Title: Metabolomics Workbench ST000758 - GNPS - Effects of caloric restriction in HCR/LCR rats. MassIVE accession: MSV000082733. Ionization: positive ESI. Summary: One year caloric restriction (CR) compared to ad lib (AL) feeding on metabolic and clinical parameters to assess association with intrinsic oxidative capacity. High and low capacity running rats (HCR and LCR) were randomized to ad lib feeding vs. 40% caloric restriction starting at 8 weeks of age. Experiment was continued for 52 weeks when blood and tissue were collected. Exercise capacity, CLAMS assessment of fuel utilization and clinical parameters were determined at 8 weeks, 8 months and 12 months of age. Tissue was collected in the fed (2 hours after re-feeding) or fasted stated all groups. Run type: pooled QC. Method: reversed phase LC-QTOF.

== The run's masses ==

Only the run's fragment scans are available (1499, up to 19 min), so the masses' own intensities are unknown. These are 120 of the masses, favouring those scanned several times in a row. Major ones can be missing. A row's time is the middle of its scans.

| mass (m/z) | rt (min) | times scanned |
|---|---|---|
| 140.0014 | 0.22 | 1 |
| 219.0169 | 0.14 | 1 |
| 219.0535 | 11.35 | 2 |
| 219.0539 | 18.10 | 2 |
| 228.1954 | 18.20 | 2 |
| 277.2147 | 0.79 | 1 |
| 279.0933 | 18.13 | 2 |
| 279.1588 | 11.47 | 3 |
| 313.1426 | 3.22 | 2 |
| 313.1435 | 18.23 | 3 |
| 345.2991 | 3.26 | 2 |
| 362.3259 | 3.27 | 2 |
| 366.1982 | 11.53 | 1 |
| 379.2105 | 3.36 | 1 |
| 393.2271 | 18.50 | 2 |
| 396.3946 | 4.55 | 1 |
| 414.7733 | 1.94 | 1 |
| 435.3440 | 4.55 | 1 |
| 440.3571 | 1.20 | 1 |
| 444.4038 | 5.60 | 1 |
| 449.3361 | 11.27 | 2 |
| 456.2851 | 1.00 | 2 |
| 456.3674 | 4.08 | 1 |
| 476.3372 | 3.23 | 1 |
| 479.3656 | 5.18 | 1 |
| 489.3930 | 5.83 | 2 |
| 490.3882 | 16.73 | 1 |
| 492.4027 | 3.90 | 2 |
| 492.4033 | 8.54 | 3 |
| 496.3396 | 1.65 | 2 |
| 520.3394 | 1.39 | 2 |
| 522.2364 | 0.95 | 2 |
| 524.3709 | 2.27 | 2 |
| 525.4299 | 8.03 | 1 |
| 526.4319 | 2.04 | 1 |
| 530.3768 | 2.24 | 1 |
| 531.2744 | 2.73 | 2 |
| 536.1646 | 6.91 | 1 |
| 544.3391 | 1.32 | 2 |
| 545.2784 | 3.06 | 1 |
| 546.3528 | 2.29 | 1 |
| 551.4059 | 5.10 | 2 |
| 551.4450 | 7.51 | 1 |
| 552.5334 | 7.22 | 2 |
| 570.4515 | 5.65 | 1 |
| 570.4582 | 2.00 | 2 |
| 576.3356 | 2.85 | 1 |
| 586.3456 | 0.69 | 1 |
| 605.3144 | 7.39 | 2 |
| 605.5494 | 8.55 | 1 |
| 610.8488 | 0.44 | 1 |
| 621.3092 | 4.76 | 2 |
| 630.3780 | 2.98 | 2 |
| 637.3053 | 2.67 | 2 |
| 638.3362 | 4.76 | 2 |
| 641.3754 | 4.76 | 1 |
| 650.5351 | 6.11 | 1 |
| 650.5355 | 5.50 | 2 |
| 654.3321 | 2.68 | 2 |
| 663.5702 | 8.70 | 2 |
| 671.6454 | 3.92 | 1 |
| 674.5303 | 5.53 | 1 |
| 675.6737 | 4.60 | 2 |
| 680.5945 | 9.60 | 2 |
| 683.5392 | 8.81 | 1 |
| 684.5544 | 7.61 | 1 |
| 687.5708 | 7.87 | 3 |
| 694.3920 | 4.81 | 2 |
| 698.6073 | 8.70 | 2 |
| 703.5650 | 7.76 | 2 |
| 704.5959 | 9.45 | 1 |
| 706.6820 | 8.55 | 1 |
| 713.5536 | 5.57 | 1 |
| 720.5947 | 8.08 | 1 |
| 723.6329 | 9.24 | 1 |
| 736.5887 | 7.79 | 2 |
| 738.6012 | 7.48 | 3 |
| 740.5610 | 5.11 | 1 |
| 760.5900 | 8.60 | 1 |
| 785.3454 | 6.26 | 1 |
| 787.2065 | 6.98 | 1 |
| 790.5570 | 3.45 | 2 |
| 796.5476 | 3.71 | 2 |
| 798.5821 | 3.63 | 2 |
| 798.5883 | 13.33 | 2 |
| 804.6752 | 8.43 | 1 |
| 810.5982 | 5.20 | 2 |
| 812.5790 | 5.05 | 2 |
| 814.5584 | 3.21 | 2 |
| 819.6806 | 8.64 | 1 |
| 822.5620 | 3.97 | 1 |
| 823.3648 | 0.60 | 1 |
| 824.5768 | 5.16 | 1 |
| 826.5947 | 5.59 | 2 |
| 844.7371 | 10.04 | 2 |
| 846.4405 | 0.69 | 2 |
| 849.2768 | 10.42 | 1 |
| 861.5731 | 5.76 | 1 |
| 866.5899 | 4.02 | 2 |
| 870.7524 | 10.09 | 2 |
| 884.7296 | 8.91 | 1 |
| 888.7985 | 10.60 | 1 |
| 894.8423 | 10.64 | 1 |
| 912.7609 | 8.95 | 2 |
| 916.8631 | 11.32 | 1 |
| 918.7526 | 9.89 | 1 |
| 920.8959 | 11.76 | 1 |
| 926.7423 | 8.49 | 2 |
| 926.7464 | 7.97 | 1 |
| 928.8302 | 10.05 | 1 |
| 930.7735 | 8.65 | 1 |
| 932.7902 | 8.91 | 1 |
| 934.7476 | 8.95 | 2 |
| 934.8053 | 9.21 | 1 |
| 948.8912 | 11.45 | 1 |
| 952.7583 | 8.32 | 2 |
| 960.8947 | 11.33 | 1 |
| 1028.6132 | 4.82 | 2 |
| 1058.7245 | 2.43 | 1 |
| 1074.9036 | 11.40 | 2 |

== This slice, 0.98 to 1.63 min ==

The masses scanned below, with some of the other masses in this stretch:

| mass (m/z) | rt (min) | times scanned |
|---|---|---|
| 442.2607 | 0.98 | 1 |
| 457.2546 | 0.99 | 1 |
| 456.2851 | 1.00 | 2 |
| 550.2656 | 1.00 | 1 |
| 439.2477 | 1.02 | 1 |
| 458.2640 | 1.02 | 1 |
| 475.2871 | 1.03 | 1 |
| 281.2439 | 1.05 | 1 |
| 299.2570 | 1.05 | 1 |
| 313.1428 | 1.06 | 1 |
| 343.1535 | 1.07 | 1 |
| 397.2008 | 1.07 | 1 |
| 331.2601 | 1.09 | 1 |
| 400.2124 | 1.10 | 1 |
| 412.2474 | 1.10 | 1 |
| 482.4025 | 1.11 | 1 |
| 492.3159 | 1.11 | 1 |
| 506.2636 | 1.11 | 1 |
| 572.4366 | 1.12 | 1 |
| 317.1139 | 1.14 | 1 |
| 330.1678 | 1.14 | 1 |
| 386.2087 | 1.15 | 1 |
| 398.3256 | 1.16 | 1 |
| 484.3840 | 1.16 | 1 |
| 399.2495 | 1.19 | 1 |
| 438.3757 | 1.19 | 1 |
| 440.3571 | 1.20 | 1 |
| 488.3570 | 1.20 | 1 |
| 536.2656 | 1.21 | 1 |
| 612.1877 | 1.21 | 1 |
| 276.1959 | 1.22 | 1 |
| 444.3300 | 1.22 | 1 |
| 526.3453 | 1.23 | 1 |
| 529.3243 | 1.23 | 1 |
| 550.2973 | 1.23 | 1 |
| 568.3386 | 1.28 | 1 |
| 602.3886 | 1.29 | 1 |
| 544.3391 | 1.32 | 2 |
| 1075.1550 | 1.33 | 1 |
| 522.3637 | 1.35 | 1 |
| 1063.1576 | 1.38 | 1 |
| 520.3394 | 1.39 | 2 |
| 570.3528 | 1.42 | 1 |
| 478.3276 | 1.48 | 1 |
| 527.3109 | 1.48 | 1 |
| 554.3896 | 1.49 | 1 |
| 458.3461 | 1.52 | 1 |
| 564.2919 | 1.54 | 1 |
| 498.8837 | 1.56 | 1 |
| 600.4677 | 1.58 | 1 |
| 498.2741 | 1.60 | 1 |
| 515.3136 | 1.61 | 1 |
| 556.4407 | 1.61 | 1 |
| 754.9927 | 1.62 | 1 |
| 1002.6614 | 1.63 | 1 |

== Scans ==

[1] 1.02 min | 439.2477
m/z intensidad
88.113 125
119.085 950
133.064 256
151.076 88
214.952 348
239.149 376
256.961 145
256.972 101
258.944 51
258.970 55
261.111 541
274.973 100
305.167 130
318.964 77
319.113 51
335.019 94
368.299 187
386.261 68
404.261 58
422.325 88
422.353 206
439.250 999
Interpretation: Tentative composition C27H35O5+. Confidence 0.56.
Annotated peaks:
  m/z 439.250 C27H35O5+ (precursor)
  m/z 261.111 C15H17O4+
  m/z 151.076 C9H11O2+
  m/z 133.064 C9H9O+
  m/z 119.085 C9H11+

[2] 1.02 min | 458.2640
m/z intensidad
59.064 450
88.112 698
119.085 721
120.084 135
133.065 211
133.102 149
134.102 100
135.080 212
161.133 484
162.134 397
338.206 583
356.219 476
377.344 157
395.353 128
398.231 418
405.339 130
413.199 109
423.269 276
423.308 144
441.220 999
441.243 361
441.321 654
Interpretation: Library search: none. No formula scored well. Small ions: 161.133 C12H17+, 133.102 C10H13+, 88.112 C5H14N+.

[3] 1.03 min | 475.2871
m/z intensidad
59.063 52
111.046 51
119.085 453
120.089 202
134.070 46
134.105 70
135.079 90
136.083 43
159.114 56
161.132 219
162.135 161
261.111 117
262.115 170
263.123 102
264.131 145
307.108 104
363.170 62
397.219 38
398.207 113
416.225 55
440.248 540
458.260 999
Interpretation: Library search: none. No formula scored well. Small ions: 119.085 C9H11+.

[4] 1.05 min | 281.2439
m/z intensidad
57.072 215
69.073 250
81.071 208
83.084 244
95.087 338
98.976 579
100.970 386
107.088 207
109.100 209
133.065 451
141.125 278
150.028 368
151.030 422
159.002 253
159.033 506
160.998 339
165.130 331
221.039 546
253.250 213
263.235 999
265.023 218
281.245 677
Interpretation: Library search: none. No formula scored well. Neutral losses: H2O to 263.235, CO to 253.250. Small ions: 81.071 C6H9+.

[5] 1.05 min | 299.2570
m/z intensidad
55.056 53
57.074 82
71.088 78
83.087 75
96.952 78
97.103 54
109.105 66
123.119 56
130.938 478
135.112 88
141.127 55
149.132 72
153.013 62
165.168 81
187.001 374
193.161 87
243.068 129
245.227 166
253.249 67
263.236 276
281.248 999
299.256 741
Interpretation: C18H35O3+; most likely C18H34O3 as [M+H]+. No structure assigned. A better scan would help confirm this. Confidence 0.73.
Candidates for C18H34O3 [M+H]+, with the chance of each:
  10% 10-Oxooctadecanoic acid, CCCCCCCCC(=O)CCCCCCCCC(=O)O
  6% 12-Oxooctadecanoic acid, CCCCCCC(=O)CCCCCCCCCCC(=O)O
  3% 4-Oxooctadecanoic acid, CCCCCCCCCCCCCCC(=O)CCC(=O)O
  81% not listed
Annotated peaks:
  m/z 299.256 C18H35O3+ (precursor)
  m/z 281.248 C18H33O2+
  m/z 263.236 C18H31O+
  m/z 245.227 C18H29+
  m/z 149.132 C11H17+
  m/z 141.127 C9H17O+

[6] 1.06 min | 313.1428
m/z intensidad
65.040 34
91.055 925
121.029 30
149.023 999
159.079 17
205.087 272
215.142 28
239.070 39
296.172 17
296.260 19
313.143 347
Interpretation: The ion is C19H21O4+. Confidence 1.00. Class: Benzene and substituted derivatives.
Annotated peaks:
  m/z 313.143 C19H21O4+ (precursor)
  m/z 205.087 C12H13O3+
  m/z 149.023 C8H5O3+
  m/z 91.055 C7H7+

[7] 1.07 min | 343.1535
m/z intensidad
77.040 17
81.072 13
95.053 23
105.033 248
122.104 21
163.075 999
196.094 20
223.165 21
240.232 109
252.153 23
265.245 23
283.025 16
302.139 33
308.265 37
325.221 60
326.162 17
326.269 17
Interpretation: [M+H]+ of C20H22O5; best candidate, uncertain: Di(propylene glycol) dibenzoate, CC(COCC(C)OC(=O)c1ccccc1)OC(=O)c1ccccc1. A better scan would help confirm this. Confidence 0.57.
Candidates for C20H22O5 [M+H]+, with the chance of each:
  57% Di(propylene glycol) dibenzoate, CC(COCC(C)OC(=O)c1ccccc1)OC(=O)c1ccccc1
  10% 2-(2-benzoyloxypropoxy)propyl benzoate, CC(COC(=O)c1ccccc1)OCC(C)OC(=O)c1ccccc1
  9% 3-(3-benzoyloxypropoxy)propyl benzoate, O=C(OCCCOCCCOC(=O)c1ccccc1)c1ccccc1
  8% 2-(1-benzoyloxypropan-2-yloxy)propyl benzoate, CC(COC(=O)c1ccccc1)OC(C)COC(=O)c1ccccc1
  16% not listed
Annotated peaks:
  m/z 163.075 C10H11O2+
  m/z 105.033 C7H5O+

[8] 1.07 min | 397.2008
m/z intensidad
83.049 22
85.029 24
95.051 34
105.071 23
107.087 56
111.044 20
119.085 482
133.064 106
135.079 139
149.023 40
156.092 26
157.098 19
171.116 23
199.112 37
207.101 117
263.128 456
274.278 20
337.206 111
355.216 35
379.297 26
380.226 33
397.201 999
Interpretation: Tentative composition C24H29O5+. Confidence 0.58.
Candidates for C24H30O6 [M+H-H2O]+, with the chance of each:
  10% Dimethyldibenzylidene sorbitol, Cc1ccc(C2OC3COC(c4ccc(C)c(C)c4)OC3C(C(O)CO)O2)cc1C
  3% Cc1cc(C)cc(C2OC3COC(c4cc(C)cc(C)c4)OC3C(C(O)CO)O2)c1
  87% not listed
Annotated peaks:
  m/z 397.201 C24H29O5+ (precursor)
  m/z 263.128 C15H19O4+
  m/z 207.101 C12H15O3+
  m/z 199.112 C14H15O+
  m/z 171.116 C13H15+
  m/z 149.023 C8H5O3+
  m/z 133.064 C9H9O+
  m/z 119.085 C9H11+
  m/z 111.044 C6H7O2+
  m/z 107.087 C8H11+
  m/z 105.071 C8H9+
  m/z 85.029 C4H5O2+
  m/z 83.049 C5H7O+

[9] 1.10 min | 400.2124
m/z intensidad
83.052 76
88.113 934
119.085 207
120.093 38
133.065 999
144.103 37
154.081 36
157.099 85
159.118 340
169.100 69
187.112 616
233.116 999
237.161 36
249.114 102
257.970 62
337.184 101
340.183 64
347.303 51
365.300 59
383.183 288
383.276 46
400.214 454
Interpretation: The ion is C23H30NO5+. Confidence 0.99.
Annotated peaks:
  m/z 400.214 C23H30NO5+ (precursor)
  m/z 249.114 C14H17O4+
  m/z 233.116 C14H17O3+
  m/z 187.112 C13H15O+
  m/z 159.118 C12H15+
  m/z 133.065 C9H9O+
  m/z 119.085 C9H11+

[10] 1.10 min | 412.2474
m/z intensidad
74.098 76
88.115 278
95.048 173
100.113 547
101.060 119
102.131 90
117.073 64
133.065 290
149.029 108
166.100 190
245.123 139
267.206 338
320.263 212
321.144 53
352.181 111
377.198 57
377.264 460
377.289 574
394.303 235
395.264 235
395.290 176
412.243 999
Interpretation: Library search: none. No formula scored well. Small ions: 101.060 C5H9O2+, 100.113 C6H14N+.

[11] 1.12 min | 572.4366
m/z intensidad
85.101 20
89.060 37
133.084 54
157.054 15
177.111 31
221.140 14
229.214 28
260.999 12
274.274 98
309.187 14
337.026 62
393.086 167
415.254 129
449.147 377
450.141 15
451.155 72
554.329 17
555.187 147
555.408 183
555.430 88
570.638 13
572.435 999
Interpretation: The ion is C28H62NO10+. A better scan would help confirm this.

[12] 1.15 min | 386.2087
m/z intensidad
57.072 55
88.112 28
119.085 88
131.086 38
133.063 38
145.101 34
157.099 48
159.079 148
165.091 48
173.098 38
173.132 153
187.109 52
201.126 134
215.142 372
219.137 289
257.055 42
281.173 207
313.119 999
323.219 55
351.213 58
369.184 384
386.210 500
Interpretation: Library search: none. Tentative formulas, best first: C21H28N3O4+, score 0.36. Neutral losses: NH3 to 369.184. Small ions: 173.132 C13H17+.

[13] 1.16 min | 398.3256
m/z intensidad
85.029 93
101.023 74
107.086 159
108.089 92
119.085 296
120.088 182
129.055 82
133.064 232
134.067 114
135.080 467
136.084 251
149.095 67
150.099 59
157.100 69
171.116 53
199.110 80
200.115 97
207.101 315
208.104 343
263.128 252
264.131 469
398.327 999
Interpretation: Tentative composition C23H44NO4+.

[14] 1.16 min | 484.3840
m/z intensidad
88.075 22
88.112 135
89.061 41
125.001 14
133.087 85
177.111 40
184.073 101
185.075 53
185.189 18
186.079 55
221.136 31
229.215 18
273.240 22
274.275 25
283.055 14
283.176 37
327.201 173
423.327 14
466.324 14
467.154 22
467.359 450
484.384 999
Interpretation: The ion is C24H54NO8+. A better scan would help confirm this. Confidence 0.95.
Annotated peaks:
  m/z 484.384 C24H54NO8+ (precursor)
  m/z 467.359 C24H51O8+
  m/z 327.201 C14H31O8+
  m/z 283.176 C12H27O7+
  m/z 274.275 C16H36NO2+
  m/z 89.061 C4H9O2+

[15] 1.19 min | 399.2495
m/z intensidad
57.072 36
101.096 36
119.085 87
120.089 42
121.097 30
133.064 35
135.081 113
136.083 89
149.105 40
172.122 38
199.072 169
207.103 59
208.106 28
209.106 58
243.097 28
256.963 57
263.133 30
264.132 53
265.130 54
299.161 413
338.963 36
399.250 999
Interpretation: [M+H]+ of C18H39O7P; best candidate, uncertain: Tri(butoxyethyl)phosphate, CCCCOCCOP(=O)(OCCOCCCC)OCCOCCCC. Confidence 0.58. Class: Organic phosphoric acids and derivatives.
Candidates for C18H39O7P [M+H]+, with the chance of each:
  69% Tri(butoxyethyl)phosphate, CCCCOCCOP(=O)(OCCOCCCC)OCCOCCCC
  5% tris[1-(2-methylpropoxy)ethyl] phosphate, CC(C)COC(C)OP(=O)(OC(C)OCC(C)C)OC(C)OCC(C)C
  3% tris(1-propoxypropyl) phosphate, CCCOC(CC)OP(=O)(OC(CC)OCCC)OC(CC)OCCC
  23% not listed
Annotated peaks:
  m/z 399.250 C18H40O7P+ (precursor)
  m/z 299.161 C12H28O6P+
  m/z 135.081 C9H11O+
  m/z 133.064 C9H9O+
  m/z 119.085 C9H11+
  m/z 101.096 C6H13O+

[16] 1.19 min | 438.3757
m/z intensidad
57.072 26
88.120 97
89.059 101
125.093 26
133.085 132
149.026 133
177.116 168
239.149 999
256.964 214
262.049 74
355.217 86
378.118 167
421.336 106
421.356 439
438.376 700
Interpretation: Tentative composition C23H52NO6+. A better scan would help confirm this.

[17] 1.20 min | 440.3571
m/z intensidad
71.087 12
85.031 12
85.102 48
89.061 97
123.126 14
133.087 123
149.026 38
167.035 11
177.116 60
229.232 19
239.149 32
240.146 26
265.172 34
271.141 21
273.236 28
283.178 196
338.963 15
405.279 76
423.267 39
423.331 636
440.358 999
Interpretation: C22H50NO7+; most likely C22H46O7 as [M+NH4]+. No structure assigned. Confidence 0.91. Class: Organooxygen compounds. A better scan would help confirm this.
Candidates for C22H46O7 [M+NH4]+, with the chance of each:
  43% CCCCCCCCCCOCCOCCOCCOCCOCCOCCO
  5% CC(C)CCCCCCCOCCOCCOCCOCCOCCOCCO
  3% CCC(C)CCCCCCOCCOCCOCCOCCOCCOCCO (in silico)
  49% not listed
Annotated peaks:
  m/z 440.358 C22H50NO7+ (precursor)
  m/z 423.331 C22H47O7+
  m/z 239.149 C10H23O6+
  m/z 133.087 C6H13O3+
  m/z 85.102 C6H13+

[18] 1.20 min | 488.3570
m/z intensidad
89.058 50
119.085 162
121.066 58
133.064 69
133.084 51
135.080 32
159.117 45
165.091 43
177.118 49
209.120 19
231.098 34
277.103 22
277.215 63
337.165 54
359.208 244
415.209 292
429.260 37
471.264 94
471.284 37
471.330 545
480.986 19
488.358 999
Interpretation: [M+NH4]+ of C26H46O7, probably CC(C)(C)CC(C)(C)c1ccc(OCCOCCOCCOCCOCCOCCO)cc1. Confidence 0.73. Class: Benzene and substituted derivatives. A better scan would help confirm this.
Candidates for C26H46O7 [M+NH4]+, with the chance of each:
  73% CC(C)(C)CC(C)(C)c1ccc(OCCOCCOCCOCCOCCOCCO)cc1
  27% not listed
Annotated peaks:
  m/z 488.358 C26H50NO7+ (precursor)
  m/z 471.330 C26H47O7+
  m/z 359.208 C18H31O7+ (*c1ccc(OCCOCCOCCOCCOCCOCCO)cc1)
  m/z 165.091 C10H13O2+
  m/z 159.117 C12H15+
  m/z 135.080 C9H11O+
  m/z 121.066 C8H9O+
  m/z 119.085 C9H11+

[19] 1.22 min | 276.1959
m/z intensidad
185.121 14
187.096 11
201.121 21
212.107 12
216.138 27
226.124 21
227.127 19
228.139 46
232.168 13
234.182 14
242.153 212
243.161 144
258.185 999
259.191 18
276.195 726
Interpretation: C17H26NO2+; most likely C17H25NO2 as [M+H]+. No structure assigned. Confidence 0.92.
Annotated peaks:
  m/z 276.195 C17H26NO2+ (precursor)
  m/z 258.185 C17H24NO+
  m/z 243.161 C16H21NO+•
  m/z 242.153 C16H20NO+
  m/z 228.139 C15H18NO+

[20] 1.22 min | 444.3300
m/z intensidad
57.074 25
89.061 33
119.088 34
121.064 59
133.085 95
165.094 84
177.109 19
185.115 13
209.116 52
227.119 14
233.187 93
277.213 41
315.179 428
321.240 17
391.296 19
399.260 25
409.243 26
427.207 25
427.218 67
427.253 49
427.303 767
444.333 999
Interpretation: [M+NH4]+ of C24H42O6, probably CC(C)(C)CC(C)(C)c1ccc(OCCOCCOCCOCCOCCO)cc1. Confidence 0.72. Class: Benzene and substituted derivatives.
Candidates for C24H42O6 [M+NH4]+, with the chance of each:
  72% CC(C)(C)CC(C)(C)c1ccc(OCCOCCOCCOCCOCCO)cc1
  5% CCCCCC(C)(C)c1ccc(OCCOCCOCCOCCOCCO)cc1
  23% not listed
Annotated peaks:
  m/z 444.333 C24H46NO6+ (precursor)
  m/z 427.303 C24H43O6+
  m/z 315.179 C16H27O6+ (*c1ccc(OCCOCCOCCOCCOCCO)cc1)
  m/z 121.064 C8H9O+

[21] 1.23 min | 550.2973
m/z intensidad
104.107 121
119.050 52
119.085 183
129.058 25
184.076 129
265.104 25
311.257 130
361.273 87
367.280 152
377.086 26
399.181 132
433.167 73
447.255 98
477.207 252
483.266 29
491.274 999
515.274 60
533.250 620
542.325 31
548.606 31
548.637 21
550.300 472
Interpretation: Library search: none. No formula scored well. Small ions: 119.085 C9H11+, 104.107 C5H14NO+.

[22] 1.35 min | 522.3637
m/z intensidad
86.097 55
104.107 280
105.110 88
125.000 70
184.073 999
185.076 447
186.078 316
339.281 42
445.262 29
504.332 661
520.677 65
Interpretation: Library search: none. No formula scored well. Small ions: 104.107 C5H14NO+, 86.097 C5H12N+. Commonly read as 104.107 (choline), though other structures fit.

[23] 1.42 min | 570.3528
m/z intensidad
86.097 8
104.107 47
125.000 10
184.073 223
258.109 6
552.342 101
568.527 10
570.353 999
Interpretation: Fragments are those of a lysophosphatidylcholine. Mass fits LPC 22:5, C30H52NO7P, as [M+H]+. Double-bond position and branching are not determined.
Annotated peaks:
  m/z 570.353 C30H53NO7P+ (precursor)
  m/z 552.342 C30H51NO6P+
  m/z 184.073 C5H15NO4P+
  m/z 125.000 C2H6O4P+
  m/z 104.107 C5H14NO+

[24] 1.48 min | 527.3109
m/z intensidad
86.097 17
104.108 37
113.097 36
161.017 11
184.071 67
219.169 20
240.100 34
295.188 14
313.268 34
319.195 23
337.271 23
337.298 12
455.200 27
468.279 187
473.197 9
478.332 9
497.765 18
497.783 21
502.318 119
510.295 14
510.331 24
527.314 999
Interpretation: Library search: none. No formula scored well. Small ions: 104.108 C5H14NO+, 86.097 C5H12N+. Commonly read as 104.108 (choline), though other structures fit.

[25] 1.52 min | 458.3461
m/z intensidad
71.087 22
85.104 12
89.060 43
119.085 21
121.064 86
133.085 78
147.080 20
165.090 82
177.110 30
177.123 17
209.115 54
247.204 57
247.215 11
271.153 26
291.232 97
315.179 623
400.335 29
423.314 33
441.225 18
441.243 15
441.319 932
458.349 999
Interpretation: C25H48NO6+; most likely C25H44O6 as [M+NH4]+. No structure assigned. Confidence 0.99. Class: Benzene and substituted derivatives.
Candidates for C25H44O6 [M+NH4]+, with the chance of each:
  50% CCCCCCC(C)(C)c1ccc(OCCOCCOCCOCCOCCO)cc1
  6% CCCCCCCCCc1ccc(OCCOCCOCCOCCOCCO)cc1
  4% CCC(C)CCC(CC)c1ccc(OCCOCCOCCOCCOCCO)cc1
  4% CCCCCC(C)(CC)c1ccc(OCCOCCOCCOCCOCCO)cc1
  36% not listed
Annotated peaks:
  m/z 458.349 C25H48NO6+ (precursor)
  m/z 441.319 C25H45O6+
  m/z 315.179 C16H27O6+
  m/z 121.064 C8H9O+

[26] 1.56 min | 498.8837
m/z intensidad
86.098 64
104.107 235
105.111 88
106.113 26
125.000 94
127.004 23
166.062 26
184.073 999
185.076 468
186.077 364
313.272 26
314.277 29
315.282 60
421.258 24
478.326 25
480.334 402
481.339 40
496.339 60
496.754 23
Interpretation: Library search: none. No formula scored well. Small ions: 104.107 C5H14NO+, 86.098 C5H12N+. Commonly read as 104.107 (choline), though other structures fit.

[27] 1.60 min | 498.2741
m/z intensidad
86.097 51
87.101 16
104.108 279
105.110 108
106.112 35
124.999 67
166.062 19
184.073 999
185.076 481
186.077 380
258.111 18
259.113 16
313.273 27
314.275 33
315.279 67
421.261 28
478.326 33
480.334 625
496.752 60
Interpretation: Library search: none. No formula scored well. Small ions: 104.108 C5H14NO+, 86.097 C5H12N+. Commonly read as 104.108 (choline), though other structures fit.

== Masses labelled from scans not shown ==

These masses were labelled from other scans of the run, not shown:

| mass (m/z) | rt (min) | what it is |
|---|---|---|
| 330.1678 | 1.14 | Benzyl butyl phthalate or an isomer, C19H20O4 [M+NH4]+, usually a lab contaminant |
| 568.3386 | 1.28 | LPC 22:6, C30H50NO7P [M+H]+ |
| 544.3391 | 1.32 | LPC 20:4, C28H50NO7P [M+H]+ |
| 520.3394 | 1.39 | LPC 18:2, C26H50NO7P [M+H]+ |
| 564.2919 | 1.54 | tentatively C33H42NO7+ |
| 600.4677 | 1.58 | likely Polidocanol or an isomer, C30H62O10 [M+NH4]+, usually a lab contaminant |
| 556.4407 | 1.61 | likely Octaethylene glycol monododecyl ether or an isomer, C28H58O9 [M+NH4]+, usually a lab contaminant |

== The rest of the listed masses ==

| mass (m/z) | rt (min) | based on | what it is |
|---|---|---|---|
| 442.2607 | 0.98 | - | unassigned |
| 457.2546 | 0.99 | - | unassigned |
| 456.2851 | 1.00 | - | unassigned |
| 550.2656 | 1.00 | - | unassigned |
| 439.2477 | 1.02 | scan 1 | tentatively C27H35O5+ |
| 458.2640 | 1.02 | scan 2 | unassigned |
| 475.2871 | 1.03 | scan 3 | unassigned |
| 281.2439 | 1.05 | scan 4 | unassigned |
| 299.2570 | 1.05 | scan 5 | probably C18H34O3 [M+H]+ |
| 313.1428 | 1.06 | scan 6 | C19H21O4+ |
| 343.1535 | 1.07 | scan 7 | tentatively Di(propylene glycol) dibenzoate, C20H22O5 [M+H]+, usually a lab contaminant |
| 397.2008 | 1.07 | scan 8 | tentatively C24H29O5+ |
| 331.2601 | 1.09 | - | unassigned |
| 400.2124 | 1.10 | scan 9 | C23H30NO5+ |
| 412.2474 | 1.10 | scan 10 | unassigned |
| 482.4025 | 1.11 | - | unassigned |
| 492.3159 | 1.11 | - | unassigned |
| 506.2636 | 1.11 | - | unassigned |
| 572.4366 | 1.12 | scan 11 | probably C28H62NO10+, in a PEG-type series, so probably a contaminant |
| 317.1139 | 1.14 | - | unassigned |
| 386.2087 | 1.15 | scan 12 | unassigned |
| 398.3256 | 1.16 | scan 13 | tentatively C23H44NO4+ |
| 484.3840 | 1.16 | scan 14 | probably C24H54NO8+, in a PEG-type series, so probably a contaminant |
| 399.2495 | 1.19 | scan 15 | tentatively Tri(butoxyethyl)phosphate, C18H39O7P [M+H]+, usually a lab contaminant |
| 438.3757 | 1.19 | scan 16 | tentatively C23H52NO6+ |
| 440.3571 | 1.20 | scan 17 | probably C22H46O7 [M+NH4]+, in a PEG-type series, so probably a contaminant |
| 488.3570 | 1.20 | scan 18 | likely CC(C)(C)CC(C)(C)c1ccc(OCCOCCOCCOCCOCCOCCO)cc1, C26H46O7 [M+NH4]+, usually a lab contaminant |
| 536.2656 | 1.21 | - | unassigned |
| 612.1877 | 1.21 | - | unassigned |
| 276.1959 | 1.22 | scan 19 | probably C17H25NO2 [M+H]+ |
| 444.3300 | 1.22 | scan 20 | likely CC(C)(C)CC(C)(C)c1ccc(OCCOCCOCCOCCOCCO)cc1, C24H42O6 [M+NH4]+, usually a lab contaminant |
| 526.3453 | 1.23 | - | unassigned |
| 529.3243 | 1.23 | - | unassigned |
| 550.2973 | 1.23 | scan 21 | unassigned |
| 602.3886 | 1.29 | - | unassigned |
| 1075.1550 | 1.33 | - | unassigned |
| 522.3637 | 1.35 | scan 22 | unassigned |
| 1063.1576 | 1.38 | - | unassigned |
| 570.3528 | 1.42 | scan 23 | LPC 22:5, C30H52NO7P [M+H]+ |
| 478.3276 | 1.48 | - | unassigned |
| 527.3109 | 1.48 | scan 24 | unassigned |
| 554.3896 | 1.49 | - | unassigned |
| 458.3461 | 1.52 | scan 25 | probably C25H44O6 [M+NH4]+ |
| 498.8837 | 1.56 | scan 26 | unassigned |
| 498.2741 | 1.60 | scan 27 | unassigned |
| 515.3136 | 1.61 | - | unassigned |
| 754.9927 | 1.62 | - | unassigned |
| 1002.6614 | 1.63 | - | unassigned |